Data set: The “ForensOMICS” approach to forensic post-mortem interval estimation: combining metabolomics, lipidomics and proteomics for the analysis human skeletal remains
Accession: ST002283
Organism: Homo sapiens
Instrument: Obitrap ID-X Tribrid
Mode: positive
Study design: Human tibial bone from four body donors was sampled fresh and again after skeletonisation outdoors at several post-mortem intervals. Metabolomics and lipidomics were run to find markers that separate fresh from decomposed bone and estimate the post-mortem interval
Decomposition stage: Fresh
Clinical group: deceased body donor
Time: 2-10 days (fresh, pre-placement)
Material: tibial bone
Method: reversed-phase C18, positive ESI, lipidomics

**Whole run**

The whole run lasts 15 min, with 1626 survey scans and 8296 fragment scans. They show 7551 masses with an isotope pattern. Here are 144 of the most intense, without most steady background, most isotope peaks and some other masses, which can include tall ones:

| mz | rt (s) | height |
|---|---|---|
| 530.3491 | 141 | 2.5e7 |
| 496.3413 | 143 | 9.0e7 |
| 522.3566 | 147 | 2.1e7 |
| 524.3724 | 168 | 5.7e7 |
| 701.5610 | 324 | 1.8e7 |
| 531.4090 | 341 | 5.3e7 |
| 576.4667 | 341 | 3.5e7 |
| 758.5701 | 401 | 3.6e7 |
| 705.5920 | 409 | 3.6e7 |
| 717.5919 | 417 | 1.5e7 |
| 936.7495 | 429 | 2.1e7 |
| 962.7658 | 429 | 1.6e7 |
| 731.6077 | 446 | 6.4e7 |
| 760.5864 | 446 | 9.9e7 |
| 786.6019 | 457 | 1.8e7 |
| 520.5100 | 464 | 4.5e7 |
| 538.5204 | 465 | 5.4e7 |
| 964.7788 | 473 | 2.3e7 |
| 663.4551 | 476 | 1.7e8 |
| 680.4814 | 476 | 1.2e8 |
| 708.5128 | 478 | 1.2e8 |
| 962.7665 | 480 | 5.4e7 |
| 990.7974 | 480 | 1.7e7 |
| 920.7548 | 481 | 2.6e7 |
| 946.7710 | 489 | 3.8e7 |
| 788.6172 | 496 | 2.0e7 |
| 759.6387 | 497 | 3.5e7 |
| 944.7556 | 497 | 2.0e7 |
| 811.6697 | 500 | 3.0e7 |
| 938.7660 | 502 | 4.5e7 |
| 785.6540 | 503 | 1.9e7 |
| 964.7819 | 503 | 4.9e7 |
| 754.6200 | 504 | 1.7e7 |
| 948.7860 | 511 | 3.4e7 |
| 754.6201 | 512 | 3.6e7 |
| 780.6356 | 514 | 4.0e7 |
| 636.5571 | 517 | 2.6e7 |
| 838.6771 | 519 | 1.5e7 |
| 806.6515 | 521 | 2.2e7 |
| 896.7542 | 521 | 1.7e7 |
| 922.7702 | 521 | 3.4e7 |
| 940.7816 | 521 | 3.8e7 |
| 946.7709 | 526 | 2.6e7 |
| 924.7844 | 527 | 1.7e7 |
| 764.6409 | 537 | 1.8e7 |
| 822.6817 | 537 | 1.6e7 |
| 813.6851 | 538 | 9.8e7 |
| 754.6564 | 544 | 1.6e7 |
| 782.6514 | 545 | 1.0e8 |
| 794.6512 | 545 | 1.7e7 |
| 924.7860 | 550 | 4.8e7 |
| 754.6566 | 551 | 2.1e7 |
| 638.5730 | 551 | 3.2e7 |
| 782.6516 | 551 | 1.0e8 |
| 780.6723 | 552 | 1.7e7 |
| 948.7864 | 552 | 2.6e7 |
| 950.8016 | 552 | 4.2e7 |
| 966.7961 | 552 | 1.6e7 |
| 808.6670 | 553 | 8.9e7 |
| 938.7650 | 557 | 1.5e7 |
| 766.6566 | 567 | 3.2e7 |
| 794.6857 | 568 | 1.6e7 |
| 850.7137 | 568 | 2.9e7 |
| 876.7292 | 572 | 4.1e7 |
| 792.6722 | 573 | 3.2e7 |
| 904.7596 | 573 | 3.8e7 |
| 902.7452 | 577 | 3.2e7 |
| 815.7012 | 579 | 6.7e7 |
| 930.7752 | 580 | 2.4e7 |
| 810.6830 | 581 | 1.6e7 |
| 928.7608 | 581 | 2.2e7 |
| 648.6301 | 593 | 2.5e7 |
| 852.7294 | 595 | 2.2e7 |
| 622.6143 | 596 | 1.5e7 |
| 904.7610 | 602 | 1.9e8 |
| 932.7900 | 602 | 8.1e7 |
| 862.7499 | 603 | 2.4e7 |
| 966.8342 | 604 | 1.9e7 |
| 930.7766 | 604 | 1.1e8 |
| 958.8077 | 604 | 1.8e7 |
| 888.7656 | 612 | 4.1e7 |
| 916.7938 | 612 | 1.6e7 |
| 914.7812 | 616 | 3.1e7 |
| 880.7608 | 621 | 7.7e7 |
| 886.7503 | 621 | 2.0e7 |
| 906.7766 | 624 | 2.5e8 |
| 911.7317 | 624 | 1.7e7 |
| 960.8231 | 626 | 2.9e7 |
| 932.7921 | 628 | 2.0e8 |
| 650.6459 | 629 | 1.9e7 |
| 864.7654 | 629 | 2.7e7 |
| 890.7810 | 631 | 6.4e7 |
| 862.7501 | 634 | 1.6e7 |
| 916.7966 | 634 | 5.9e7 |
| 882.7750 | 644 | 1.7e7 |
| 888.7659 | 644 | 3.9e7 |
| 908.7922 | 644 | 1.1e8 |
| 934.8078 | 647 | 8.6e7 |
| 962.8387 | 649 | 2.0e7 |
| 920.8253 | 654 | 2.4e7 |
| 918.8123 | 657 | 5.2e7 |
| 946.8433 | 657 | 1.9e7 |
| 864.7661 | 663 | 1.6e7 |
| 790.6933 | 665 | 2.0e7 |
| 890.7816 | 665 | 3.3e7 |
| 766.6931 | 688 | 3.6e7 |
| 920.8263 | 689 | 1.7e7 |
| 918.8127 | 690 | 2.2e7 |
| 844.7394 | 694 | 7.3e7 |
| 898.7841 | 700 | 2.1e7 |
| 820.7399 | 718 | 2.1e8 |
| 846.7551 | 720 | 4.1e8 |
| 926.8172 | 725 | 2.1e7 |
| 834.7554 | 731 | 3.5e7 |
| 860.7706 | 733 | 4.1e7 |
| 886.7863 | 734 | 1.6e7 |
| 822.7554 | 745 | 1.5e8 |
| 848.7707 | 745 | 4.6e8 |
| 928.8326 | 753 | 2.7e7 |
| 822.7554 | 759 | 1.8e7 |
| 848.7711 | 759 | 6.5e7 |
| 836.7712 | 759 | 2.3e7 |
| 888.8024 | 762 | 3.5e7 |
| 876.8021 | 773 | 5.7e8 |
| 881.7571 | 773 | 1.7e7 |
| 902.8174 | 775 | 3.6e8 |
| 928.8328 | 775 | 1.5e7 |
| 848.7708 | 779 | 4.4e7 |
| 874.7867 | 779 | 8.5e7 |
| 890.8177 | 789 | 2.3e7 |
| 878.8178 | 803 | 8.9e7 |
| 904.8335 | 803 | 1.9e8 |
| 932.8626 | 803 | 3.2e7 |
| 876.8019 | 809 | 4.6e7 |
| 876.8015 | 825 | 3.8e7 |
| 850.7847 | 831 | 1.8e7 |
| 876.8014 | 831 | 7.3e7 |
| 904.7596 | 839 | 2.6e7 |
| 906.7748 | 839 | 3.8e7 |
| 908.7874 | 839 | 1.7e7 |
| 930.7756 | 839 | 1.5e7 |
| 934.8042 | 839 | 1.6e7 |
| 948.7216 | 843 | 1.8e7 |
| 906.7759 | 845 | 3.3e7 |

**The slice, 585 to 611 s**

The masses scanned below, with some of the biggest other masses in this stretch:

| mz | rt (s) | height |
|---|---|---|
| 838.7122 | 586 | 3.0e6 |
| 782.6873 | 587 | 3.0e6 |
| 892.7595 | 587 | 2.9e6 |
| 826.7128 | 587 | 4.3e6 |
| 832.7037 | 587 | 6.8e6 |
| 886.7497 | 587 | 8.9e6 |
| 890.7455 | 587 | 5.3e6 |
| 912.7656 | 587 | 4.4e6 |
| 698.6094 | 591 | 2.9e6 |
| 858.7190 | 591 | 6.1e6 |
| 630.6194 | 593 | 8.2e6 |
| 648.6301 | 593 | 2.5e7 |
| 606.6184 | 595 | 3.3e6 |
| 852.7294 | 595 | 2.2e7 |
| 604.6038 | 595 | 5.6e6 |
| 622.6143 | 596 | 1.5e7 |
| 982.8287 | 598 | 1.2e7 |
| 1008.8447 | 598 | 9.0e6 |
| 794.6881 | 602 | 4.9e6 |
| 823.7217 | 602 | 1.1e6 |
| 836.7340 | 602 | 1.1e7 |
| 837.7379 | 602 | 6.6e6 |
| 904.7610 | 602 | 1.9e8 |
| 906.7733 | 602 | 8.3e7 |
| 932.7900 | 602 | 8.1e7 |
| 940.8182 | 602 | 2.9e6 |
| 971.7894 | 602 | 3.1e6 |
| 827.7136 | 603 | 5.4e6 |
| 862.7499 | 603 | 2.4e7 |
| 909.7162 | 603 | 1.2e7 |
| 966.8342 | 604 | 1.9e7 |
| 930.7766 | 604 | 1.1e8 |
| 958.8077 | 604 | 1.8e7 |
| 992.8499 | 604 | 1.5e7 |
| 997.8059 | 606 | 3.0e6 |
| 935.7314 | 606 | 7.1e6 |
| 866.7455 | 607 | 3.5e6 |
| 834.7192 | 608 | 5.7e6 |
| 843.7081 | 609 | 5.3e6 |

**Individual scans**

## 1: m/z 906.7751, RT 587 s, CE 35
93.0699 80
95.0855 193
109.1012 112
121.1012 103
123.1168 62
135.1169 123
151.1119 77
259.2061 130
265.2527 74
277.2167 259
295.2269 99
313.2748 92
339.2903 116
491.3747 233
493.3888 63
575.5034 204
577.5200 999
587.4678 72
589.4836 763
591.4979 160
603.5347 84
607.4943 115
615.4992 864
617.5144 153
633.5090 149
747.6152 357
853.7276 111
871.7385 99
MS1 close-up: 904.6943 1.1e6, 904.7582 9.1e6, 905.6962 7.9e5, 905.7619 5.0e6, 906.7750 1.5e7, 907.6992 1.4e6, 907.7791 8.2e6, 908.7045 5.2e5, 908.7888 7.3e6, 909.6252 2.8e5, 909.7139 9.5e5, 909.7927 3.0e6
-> Ion formula probably C55H104NO8+.
Annotated peaks: 871.7385 C55H99O7+ loss of H2O + NH3 | 853.7276 C55H97O6+ loss of 2 H2O + NH3 | 747.6152 C46H83O7+ loss of C9H21NO | 633.5090 C39H69O6+ | 617.5144 C39H69O5+ | 607.4943 C37H67O6+ | 603.5347 C39H71O4+ | 591.4979 C37H67O5+ | 589.4836 C37H65O5+ | 577.5200 C37H69O4+ | 575.5034 C37H67O4+ | 493.3888 C30H53O5+ | 491.3747 C30H51O5+ | 339.2903 C21H39O3+ | 313.2748 C19H37O3+ | 295.2269 C18H31O3+ | 277.2167 C18H29O2+ | 265.2527 C18H33O+ | 259.2061 C18H27O+ | 151.1119 C10H15O+ | 123.1168 C9H15+ | 109.1012 C8H13+ | 95.0855 C7H11+ | 93.0699 C7H9+

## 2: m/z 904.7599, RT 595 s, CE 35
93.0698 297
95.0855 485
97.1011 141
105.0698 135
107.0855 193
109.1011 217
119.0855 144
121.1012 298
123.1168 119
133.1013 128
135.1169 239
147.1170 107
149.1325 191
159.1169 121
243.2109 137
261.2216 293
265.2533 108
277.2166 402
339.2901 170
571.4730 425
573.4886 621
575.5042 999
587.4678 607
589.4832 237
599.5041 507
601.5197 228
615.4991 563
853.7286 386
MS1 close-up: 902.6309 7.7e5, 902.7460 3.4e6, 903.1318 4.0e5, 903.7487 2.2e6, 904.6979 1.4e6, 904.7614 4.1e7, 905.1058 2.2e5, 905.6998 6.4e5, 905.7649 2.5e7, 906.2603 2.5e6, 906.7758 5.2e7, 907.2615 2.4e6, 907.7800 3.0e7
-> Ion formula probably C55H102NO8+.
Annotated peaks: 615.4991 C39H67O5+ | 601.5197 C39H69O4+ | 599.5041 C39H67O4+ | 589.4832 C37H65O5+ | 587.4678 C37H63O5+ | 575.5042 C37H67O4+ | 573.4886 C37H65O4+ | 571.4730 C37H63O4+ | 339.2901 C21H39O3+ | 277.2166 C18H29O2+ | 265.2533 C18H33O+ | 261.2216 C18H29O+ | 243.2109 C18H27+ | 159.1169 C12H15+ | 149.1325 C11H17+ | 147.1170 C11H15+ | 123.1168 C9H15+ | 119.0855 C9H11+ | 109.1011 C8H13+ | 107.0855 C8H11+ | 105.0698 C8H9+ | 97.1011 C7H13+ | 95.0855 C7H11+ | 93.0698 C7H9+

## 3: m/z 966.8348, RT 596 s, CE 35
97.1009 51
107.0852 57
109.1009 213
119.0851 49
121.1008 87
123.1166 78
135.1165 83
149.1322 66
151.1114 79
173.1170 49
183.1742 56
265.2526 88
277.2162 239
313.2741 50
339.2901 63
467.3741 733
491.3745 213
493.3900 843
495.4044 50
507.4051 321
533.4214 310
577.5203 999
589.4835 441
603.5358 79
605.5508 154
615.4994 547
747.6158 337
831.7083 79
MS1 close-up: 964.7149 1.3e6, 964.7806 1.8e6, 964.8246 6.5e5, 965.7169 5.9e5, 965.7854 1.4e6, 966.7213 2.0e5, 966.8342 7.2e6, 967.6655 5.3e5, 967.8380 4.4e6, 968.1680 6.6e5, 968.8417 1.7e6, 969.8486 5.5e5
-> By mass alone: 149.1322 C11H17+, 123.1166 C9H15+, 109.1009 C8H13+, 107.0852 C8H11+, 97.1009 C7H13+.

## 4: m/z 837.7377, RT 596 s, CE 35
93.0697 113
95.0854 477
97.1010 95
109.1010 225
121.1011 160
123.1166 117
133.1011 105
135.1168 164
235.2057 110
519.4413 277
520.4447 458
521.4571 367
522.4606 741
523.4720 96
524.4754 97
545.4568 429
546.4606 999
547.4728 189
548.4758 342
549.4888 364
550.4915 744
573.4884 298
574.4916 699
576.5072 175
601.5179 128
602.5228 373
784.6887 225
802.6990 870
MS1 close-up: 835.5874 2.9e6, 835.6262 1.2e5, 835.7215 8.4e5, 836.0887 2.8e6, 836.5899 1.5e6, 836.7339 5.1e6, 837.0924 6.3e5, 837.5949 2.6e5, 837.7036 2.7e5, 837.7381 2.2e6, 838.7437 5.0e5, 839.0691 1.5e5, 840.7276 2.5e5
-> Ion formula probably C51H98NO7+. The selected precursor is its M+1 isotope peak.

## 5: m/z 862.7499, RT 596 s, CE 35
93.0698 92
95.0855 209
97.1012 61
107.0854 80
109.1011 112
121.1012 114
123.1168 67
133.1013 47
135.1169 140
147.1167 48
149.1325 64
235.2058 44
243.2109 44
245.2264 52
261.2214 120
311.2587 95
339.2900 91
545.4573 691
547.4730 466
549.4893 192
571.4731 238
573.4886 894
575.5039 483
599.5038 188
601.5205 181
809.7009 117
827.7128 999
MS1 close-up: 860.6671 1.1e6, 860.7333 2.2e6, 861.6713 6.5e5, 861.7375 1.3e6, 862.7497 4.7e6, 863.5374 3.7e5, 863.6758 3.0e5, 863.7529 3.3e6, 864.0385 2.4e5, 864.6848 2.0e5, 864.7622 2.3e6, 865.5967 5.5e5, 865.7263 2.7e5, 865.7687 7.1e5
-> Ion formula probably C53H100NO7+.
Annotated peaks: 827.7128 C53H95O6+ loss of H2O + NH3 | 809.7009 C53H93O5+ loss of 2 H2O + NH3 | 601.5205 C39H69O4+ | 575.5039 C37H67O4+ | 573.4886 C37H65O4+ | 549.4893 C35H65O4+ | 547.4730 C35H63O4+ | 545.4573 C35H61O4+ | 339.2900 C21H39O3+ | 311.2587 C19H35O3+ | 261.2214 C18H29O+ | 245.2264 C18H29+ | 243.2109 C18H27+ | 235.2058 C16H27O+ | 149.1325 C11H17+ | 147.1167 C11H15+ | 123.1168 C9H15+ | 109.1011 C8H13+ | 107.0854 C8H11+ | 97.1012 C7H13+ | 95.0855 C7H11+ | 93.0698 C7H9+

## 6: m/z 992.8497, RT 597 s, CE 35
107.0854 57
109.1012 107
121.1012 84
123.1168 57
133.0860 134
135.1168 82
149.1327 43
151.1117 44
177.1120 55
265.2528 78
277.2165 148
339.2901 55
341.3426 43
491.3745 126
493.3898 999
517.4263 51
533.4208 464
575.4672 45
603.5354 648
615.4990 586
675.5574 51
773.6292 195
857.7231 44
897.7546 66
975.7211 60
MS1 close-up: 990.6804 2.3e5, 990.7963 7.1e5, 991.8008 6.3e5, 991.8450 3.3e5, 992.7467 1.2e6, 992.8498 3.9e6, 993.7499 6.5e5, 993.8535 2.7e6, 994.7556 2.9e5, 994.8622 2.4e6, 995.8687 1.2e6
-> By mass alone: 123.1168 C9H15+, 109.1012 C8H13+, 107.0854 C8H11+.

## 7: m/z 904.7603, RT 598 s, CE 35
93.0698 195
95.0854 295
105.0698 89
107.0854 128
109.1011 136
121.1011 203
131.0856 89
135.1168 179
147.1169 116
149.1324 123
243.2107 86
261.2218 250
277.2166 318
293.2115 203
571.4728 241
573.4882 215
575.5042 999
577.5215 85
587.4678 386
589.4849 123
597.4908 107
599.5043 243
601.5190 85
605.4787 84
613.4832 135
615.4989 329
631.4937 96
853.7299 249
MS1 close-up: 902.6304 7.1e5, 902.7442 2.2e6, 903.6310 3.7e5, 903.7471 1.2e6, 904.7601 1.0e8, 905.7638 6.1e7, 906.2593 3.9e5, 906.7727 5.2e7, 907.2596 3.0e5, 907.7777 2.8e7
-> Ion formula probably C55H102NO8+.
Annotated peaks: 631.4937 C39H67O6+ | 615.4989 C39H67O5+ | 605.4787 C37H65O6+ | 601.5190 C39H69O4+ | 599.5043 C39H67O4+ | 589.4849 C37H65O5+ | 587.4678 C37H63O5+ | 577.5215 C37H69O4+ | 575.5042 C37H67O4+ | 573.4882 C37H65O4+ | 571.4728 C37H63O4+ | 293.2115 C18H29O3+ | 277.2166 C18H29O2+ | 261.2218 C18H29O+ | 243.2107 C18H27+ | 149.1324 C11H17+ | 147.1169 C11H15+ | 131.0856 C10H11+ | 109.1011 C8H13+ | 107.0854 C8H11+ | 105.0698 C8H9+ | 95.0854 C7H11+ | 93.0698 C7H9+

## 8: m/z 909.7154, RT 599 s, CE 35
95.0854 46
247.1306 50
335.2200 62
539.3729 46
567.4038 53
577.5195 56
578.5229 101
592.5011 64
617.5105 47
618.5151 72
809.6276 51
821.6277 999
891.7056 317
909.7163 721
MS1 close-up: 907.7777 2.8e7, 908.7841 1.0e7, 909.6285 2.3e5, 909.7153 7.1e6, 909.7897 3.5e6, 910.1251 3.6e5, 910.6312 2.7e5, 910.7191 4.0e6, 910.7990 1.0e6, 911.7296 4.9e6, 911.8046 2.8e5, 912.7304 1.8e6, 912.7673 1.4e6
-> Ion formula probably C55H98NaO8+.
Annotated peaks: 909.7163 precursor | 891.7056 C55H96NaO7+ loss of H2O | 821.6277 C50H86NaO7+ loss of C5H12O | 809.6276 C49H86NaO7+ loss of C6H12O | 617.5105 C37H70NaO5+ | 577.5195 C37H69O4+ | 567.4038 C34H56NaO5+ | 539.3729 C32H52NaO5+ | 335.2200 C18H32NaO4+ | 247.1306 C13H20NaO3+ | 95.0854 C7H11+

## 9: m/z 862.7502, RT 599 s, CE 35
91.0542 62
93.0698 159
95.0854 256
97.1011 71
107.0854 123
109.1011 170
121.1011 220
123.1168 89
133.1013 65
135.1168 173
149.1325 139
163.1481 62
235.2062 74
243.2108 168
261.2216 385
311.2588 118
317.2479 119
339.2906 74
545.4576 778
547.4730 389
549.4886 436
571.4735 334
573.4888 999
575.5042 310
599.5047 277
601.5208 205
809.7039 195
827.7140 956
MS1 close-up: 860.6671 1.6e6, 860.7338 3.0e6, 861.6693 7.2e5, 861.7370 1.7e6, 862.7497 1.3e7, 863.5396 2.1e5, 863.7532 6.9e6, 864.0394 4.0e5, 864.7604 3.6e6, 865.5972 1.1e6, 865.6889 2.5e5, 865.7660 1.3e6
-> Ion formula probably C53H100NO7+.
Annotated peaks: 827.7140 C53H95O6+ loss of H2O + NH3 | 809.7039 C53H93O5+ loss of 2 H2O + NH3 | 601.5208 C39H69O4+ | 575.5042 C37H67O4+ | 573.4888 C37H65O4+ | 549.4886 C35H65O4+ | 547.4730 C35H63O4+ | 545.4576 C35H61O4+ | 339.2906 C21H39O3+ | 317.2479 C21H33O2+ | 311.2588 C19H35O3+ | 261.2216 C18H29O+ | 243.2108 C18H27+ | 235.2062 C16H27O+ | 163.1481 C12H19+ | 149.1325 C11H17+ | 123.1168 C9H15+ | 109.1011 C8H13+ | 107.0854 C8H11+ | 97.1011 C7H13+ | 95.0854 C7H11+ | 93.0698 C7H9+ | 91.0542 C7H7+

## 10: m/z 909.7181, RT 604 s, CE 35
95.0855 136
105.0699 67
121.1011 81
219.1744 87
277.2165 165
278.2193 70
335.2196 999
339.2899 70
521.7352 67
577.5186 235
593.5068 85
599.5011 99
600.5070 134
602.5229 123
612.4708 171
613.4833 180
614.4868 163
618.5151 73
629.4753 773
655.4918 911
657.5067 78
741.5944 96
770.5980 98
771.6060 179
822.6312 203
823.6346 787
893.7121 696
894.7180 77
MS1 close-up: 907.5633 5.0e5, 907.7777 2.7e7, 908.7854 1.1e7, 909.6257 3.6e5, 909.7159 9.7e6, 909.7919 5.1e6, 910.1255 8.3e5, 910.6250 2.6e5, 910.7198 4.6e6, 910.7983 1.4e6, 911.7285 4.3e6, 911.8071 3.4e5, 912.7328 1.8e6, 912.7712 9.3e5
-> Ion formula probably C55H98NaO8+.
Annotated peaks: 822.6312 C50H87NaO7+• | 614.4868 C37H67NaO5+• | 613.4833 C39H65O5+ | 612.4708 C37H65NaO5+• | 339.2899 C21H39O3+ | 335.2196 C18H32NaO4+ | 277.2165 C18H29O2+ | 219.1744 C15H23O+ | 105.0699 C8H9+ | 95.0855 C7H11+

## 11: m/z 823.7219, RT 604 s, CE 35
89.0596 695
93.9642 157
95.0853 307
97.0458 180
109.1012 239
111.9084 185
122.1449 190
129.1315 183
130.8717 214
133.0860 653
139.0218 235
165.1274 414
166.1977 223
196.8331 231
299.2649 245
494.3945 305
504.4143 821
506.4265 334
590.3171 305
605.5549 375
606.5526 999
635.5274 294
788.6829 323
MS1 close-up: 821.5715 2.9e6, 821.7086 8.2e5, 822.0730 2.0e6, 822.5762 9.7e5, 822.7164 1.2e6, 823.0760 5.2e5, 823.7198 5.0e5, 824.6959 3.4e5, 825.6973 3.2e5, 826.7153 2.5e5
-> Ion formula probably C50H96NO7+. The selected precursor is its M+1 isotope peak. The spectrum may be mixed.

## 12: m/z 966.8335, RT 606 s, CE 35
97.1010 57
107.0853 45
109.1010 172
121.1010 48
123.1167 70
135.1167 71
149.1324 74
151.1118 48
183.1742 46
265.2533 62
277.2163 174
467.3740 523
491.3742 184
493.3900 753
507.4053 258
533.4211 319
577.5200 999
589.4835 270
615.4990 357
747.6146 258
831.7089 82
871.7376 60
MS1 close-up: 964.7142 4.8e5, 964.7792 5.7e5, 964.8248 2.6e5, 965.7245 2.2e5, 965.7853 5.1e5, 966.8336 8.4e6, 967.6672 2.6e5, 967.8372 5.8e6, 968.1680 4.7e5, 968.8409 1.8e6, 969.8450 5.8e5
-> By mass alone: 149.1324 C11H17+, 123.1167 C9H15+, 109.1010 C8H13+, 97.1010 C7H13+.

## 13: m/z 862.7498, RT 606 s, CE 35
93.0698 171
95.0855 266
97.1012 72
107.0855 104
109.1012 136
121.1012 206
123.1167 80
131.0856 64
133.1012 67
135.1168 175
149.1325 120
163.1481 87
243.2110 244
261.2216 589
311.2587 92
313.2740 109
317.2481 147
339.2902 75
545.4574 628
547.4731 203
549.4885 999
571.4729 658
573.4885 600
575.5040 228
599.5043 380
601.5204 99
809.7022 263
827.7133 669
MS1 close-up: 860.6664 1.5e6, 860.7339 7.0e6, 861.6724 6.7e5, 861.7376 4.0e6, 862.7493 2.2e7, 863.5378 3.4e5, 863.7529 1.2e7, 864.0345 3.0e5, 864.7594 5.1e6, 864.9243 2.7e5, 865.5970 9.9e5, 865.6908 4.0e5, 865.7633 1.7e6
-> Ion C53H100NO7+, likely [M+NH4]+ of C53H96O7; structure open.
Annotated peaks: 827.7133 C53H95O6+ loss of H2O + NH3 | 809.7022 C53H93O5+ loss of 2 H2O + NH3 | 601.5204 C39H69O4+ | 575.5040 C37H67O4+ | 573.4885 C37H65O4+ | 549.4885 C35H65O4+ | 547.4731 C35H63O4+ | 545.4574 C35H61O4+ | 339.2902 C21H39O3+ | 317.2481 C21H33O2+ | 313.2740 C19H37O3+ | 311.2587 C19H35O3+ | 261.2216 C18H29O+ | 243.2110 C18H27+ | 163.1481 C12H19+ | 149.1325 C11H17+ | 131.0856 C10H11+ | 123.1167 C9H15+ | 109.1012 C8H13+ | 107.0855 C8H11+ | 97.1012 C7H13+ | 95.0855 C7H11+ | 93.0698 C7H9+

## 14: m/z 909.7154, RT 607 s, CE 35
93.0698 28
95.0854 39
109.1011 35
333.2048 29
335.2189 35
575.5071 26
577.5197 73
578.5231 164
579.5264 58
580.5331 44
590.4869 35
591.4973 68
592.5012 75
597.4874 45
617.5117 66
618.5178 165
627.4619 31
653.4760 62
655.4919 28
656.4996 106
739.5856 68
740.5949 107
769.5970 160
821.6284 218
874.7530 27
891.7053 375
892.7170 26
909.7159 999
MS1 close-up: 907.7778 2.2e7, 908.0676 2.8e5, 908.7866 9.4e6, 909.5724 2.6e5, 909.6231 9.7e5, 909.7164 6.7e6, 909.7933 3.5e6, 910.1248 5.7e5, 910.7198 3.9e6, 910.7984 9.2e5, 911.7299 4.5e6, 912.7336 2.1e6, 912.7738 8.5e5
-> Ion formula probably C55H98NaO8+.
Annotated peaks: 909.7159 precursor | 891.7053 C55H96NaO7+ loss of H2O | 821.6284 C50H86NaO7+ loss of C5H12O | 653.4760 C39H66NaO6+ | 577.5197 C37H69O4+ | 335.2189 C18H32NaO4+ | 109.1011 C8H13+ | 95.0854 C7H11+ | 93.0698 C7H9+

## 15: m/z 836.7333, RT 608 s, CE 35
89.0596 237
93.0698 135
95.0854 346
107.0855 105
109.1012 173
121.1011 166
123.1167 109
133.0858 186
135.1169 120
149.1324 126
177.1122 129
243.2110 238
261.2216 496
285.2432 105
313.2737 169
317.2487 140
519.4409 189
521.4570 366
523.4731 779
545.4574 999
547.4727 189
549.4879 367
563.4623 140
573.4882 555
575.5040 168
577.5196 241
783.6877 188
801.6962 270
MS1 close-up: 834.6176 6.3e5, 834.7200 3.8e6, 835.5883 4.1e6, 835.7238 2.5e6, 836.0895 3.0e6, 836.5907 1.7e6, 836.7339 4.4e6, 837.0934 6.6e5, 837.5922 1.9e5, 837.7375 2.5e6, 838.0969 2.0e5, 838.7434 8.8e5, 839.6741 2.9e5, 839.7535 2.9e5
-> The ion is C51H98NO7+. The spectrum may be mixed.
Annotated peaks: 801.6962 C51H93O6+ loss of H2O + NH3 | 783.6877 C51H91O5+ loss of 2 H2O + NH3 | 577.5196 C37H69O4+ | 575.5040 C37H67O4+ | 549.4879 C35H65O4+ | 547.4727 C35H63O4+ | 523.4731 C33H63O4+ | 521.4570 C33H61O4+ | 519.4409 C33H59O4+ | 317.2487 C21H33O2+ | 313.2737 C19H37O3+ | 285.2432 C17H33O3+ | 261.2216 C18H29O+ | 243.2110 C18H27+ | 149.1324 C11H17+ | 123.1167 C9H15+ | 109.1012 C8H13+ | 107.0855 C8H11+ | 95.0854 C7H11+ | 93.0698 C7H9+

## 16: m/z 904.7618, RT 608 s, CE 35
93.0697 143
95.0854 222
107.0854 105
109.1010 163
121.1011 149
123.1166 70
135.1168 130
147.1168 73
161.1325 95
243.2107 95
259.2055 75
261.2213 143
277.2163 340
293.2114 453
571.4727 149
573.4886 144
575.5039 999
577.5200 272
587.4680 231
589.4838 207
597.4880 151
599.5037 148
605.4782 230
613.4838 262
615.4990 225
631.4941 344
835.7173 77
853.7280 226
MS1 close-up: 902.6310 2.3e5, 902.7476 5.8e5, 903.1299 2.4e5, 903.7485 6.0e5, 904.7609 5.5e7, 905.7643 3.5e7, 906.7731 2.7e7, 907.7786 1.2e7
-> Ion formula probably C55H102NO8+.
Annotated peaks: 631.4941 C39H67O6+ | 615.4990 C39H67O5+ | 605.4782 C37H65O6+ | 599.5037 C39H67O4+ | 589.4838 C37H65O5+ | 587.4680 C37H63O5+ | 577.5200 C37H69O4+ | 575.5039 C37H67O4+ | 573.4886 C37H65O4+ | 571.4727 C37H63O4+ | 293.2114 C18H29O3+ | 277.2163 C18H29O2+ | 261.2213 C18H29O+ | 259.2055 C18H27O+ | 243.2107 C18H27+ | 161.1325 C12H17+ | 147.1168 C11H15+ | 123.1166 C9H15+ | 109.1010 C8H13+ | 107.0854 C8H11+ | 95.0854 C7H11+ | 93.0697 C7H9+

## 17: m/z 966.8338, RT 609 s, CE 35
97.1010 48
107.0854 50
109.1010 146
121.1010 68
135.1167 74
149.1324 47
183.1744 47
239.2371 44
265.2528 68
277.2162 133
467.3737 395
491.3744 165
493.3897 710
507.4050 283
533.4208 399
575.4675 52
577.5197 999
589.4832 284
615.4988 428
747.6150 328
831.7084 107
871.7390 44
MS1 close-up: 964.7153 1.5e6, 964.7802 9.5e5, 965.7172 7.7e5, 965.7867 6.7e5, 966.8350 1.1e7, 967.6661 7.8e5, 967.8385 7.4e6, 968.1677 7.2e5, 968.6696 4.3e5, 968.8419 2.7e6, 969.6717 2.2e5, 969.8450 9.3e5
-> By mass alone: 109.1010 C8H13+.

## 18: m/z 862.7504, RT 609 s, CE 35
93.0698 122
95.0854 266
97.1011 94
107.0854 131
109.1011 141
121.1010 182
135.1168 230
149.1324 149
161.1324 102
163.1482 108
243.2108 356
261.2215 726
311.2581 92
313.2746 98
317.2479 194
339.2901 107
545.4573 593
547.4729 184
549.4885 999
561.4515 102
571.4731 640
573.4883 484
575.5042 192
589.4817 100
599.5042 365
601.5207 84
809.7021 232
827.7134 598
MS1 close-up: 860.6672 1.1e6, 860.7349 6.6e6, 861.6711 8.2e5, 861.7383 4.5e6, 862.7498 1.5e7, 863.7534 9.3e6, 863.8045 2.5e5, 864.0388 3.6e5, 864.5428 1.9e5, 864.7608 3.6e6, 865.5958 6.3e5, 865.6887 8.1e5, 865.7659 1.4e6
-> Ion C53H100NO7+, likely [M+NH4]+ of C53H96O7; structure open. Class: Glycerolipids.
Annotated peaks: 827.7134 C53H95O6+ loss of H2O + NH3 | 809.7021 C53H93O5+ loss of 2 H2O + NH3 | 601.5207 C39H69O4+ | 589.4817 C37H65O5+ | 575.5042 C37H67O4+ | 573.4883 C37H65O4+ | 561.4515 C35H61O5+ | 549.4885 C35H65O4+ | 547.4729 C35H63O4+ | 545.4573 C35H61O4+ | 339.2901 C21H39O3+ | 317.2479 C21H33O2+ | 313.2746 C19H37O3+ | 311.2581 C19H35O3+ | 261.2215 C18H29O+ | 243.2108 C18H27+ | 163.1482 C12H19+ | 161.1324 C12H17+ | 149.1324 C11H17+ | 109.1011 C8H13+ | 107.0854 C8H11+ | 97.1011 C7H13+ | 95.0854 C7H11+ | 93.0698 C7H9+

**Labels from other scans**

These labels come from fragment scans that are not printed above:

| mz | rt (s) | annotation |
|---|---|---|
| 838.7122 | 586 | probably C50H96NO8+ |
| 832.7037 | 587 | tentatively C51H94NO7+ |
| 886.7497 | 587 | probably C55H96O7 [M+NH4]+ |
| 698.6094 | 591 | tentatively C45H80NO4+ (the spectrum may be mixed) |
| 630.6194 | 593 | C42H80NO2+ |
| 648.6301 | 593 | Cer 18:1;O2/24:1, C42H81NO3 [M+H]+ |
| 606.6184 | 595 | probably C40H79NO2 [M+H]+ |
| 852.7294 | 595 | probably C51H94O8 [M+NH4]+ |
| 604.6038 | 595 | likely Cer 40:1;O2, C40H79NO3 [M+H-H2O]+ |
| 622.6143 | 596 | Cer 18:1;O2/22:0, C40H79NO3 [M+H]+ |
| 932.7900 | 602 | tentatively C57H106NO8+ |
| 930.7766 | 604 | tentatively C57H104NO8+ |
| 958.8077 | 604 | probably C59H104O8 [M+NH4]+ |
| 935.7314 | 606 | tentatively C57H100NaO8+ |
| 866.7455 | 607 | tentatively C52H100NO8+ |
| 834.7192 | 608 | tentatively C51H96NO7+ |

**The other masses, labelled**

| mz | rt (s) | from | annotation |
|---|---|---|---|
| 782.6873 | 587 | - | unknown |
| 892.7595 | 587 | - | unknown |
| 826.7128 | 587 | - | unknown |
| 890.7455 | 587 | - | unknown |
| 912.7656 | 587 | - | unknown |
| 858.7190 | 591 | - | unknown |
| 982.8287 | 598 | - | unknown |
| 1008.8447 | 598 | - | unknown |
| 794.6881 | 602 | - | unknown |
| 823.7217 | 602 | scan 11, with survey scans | probably an isotope peak of 822.7177 |
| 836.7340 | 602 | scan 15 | C51H98NO7+ (the spectrum may be mixed) |
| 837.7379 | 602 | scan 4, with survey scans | probably an isotope peak of 836.7340 |
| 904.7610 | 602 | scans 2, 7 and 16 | tentatively C55H102NO8+ |
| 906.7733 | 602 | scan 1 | tentatively C55H104NO8+ |
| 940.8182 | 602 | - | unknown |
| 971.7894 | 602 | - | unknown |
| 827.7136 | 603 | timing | probably [M+H-H2O]+ of the molecule that gives 862.7499 (C53H96O7) |
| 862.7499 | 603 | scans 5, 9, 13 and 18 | probably C53H96O7 [M+NH4]+ |
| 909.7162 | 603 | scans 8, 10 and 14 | tentatively C55H98NaO8+ |
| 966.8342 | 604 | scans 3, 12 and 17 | unknown |
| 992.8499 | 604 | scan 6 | unknown |
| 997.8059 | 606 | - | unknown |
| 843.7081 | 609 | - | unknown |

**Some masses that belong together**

- At 603 s, 2 masses probably come from one molecule, C53H96O7: 862.7499 [M+NH4]+ and 827.7136 [M+H-H2O]+.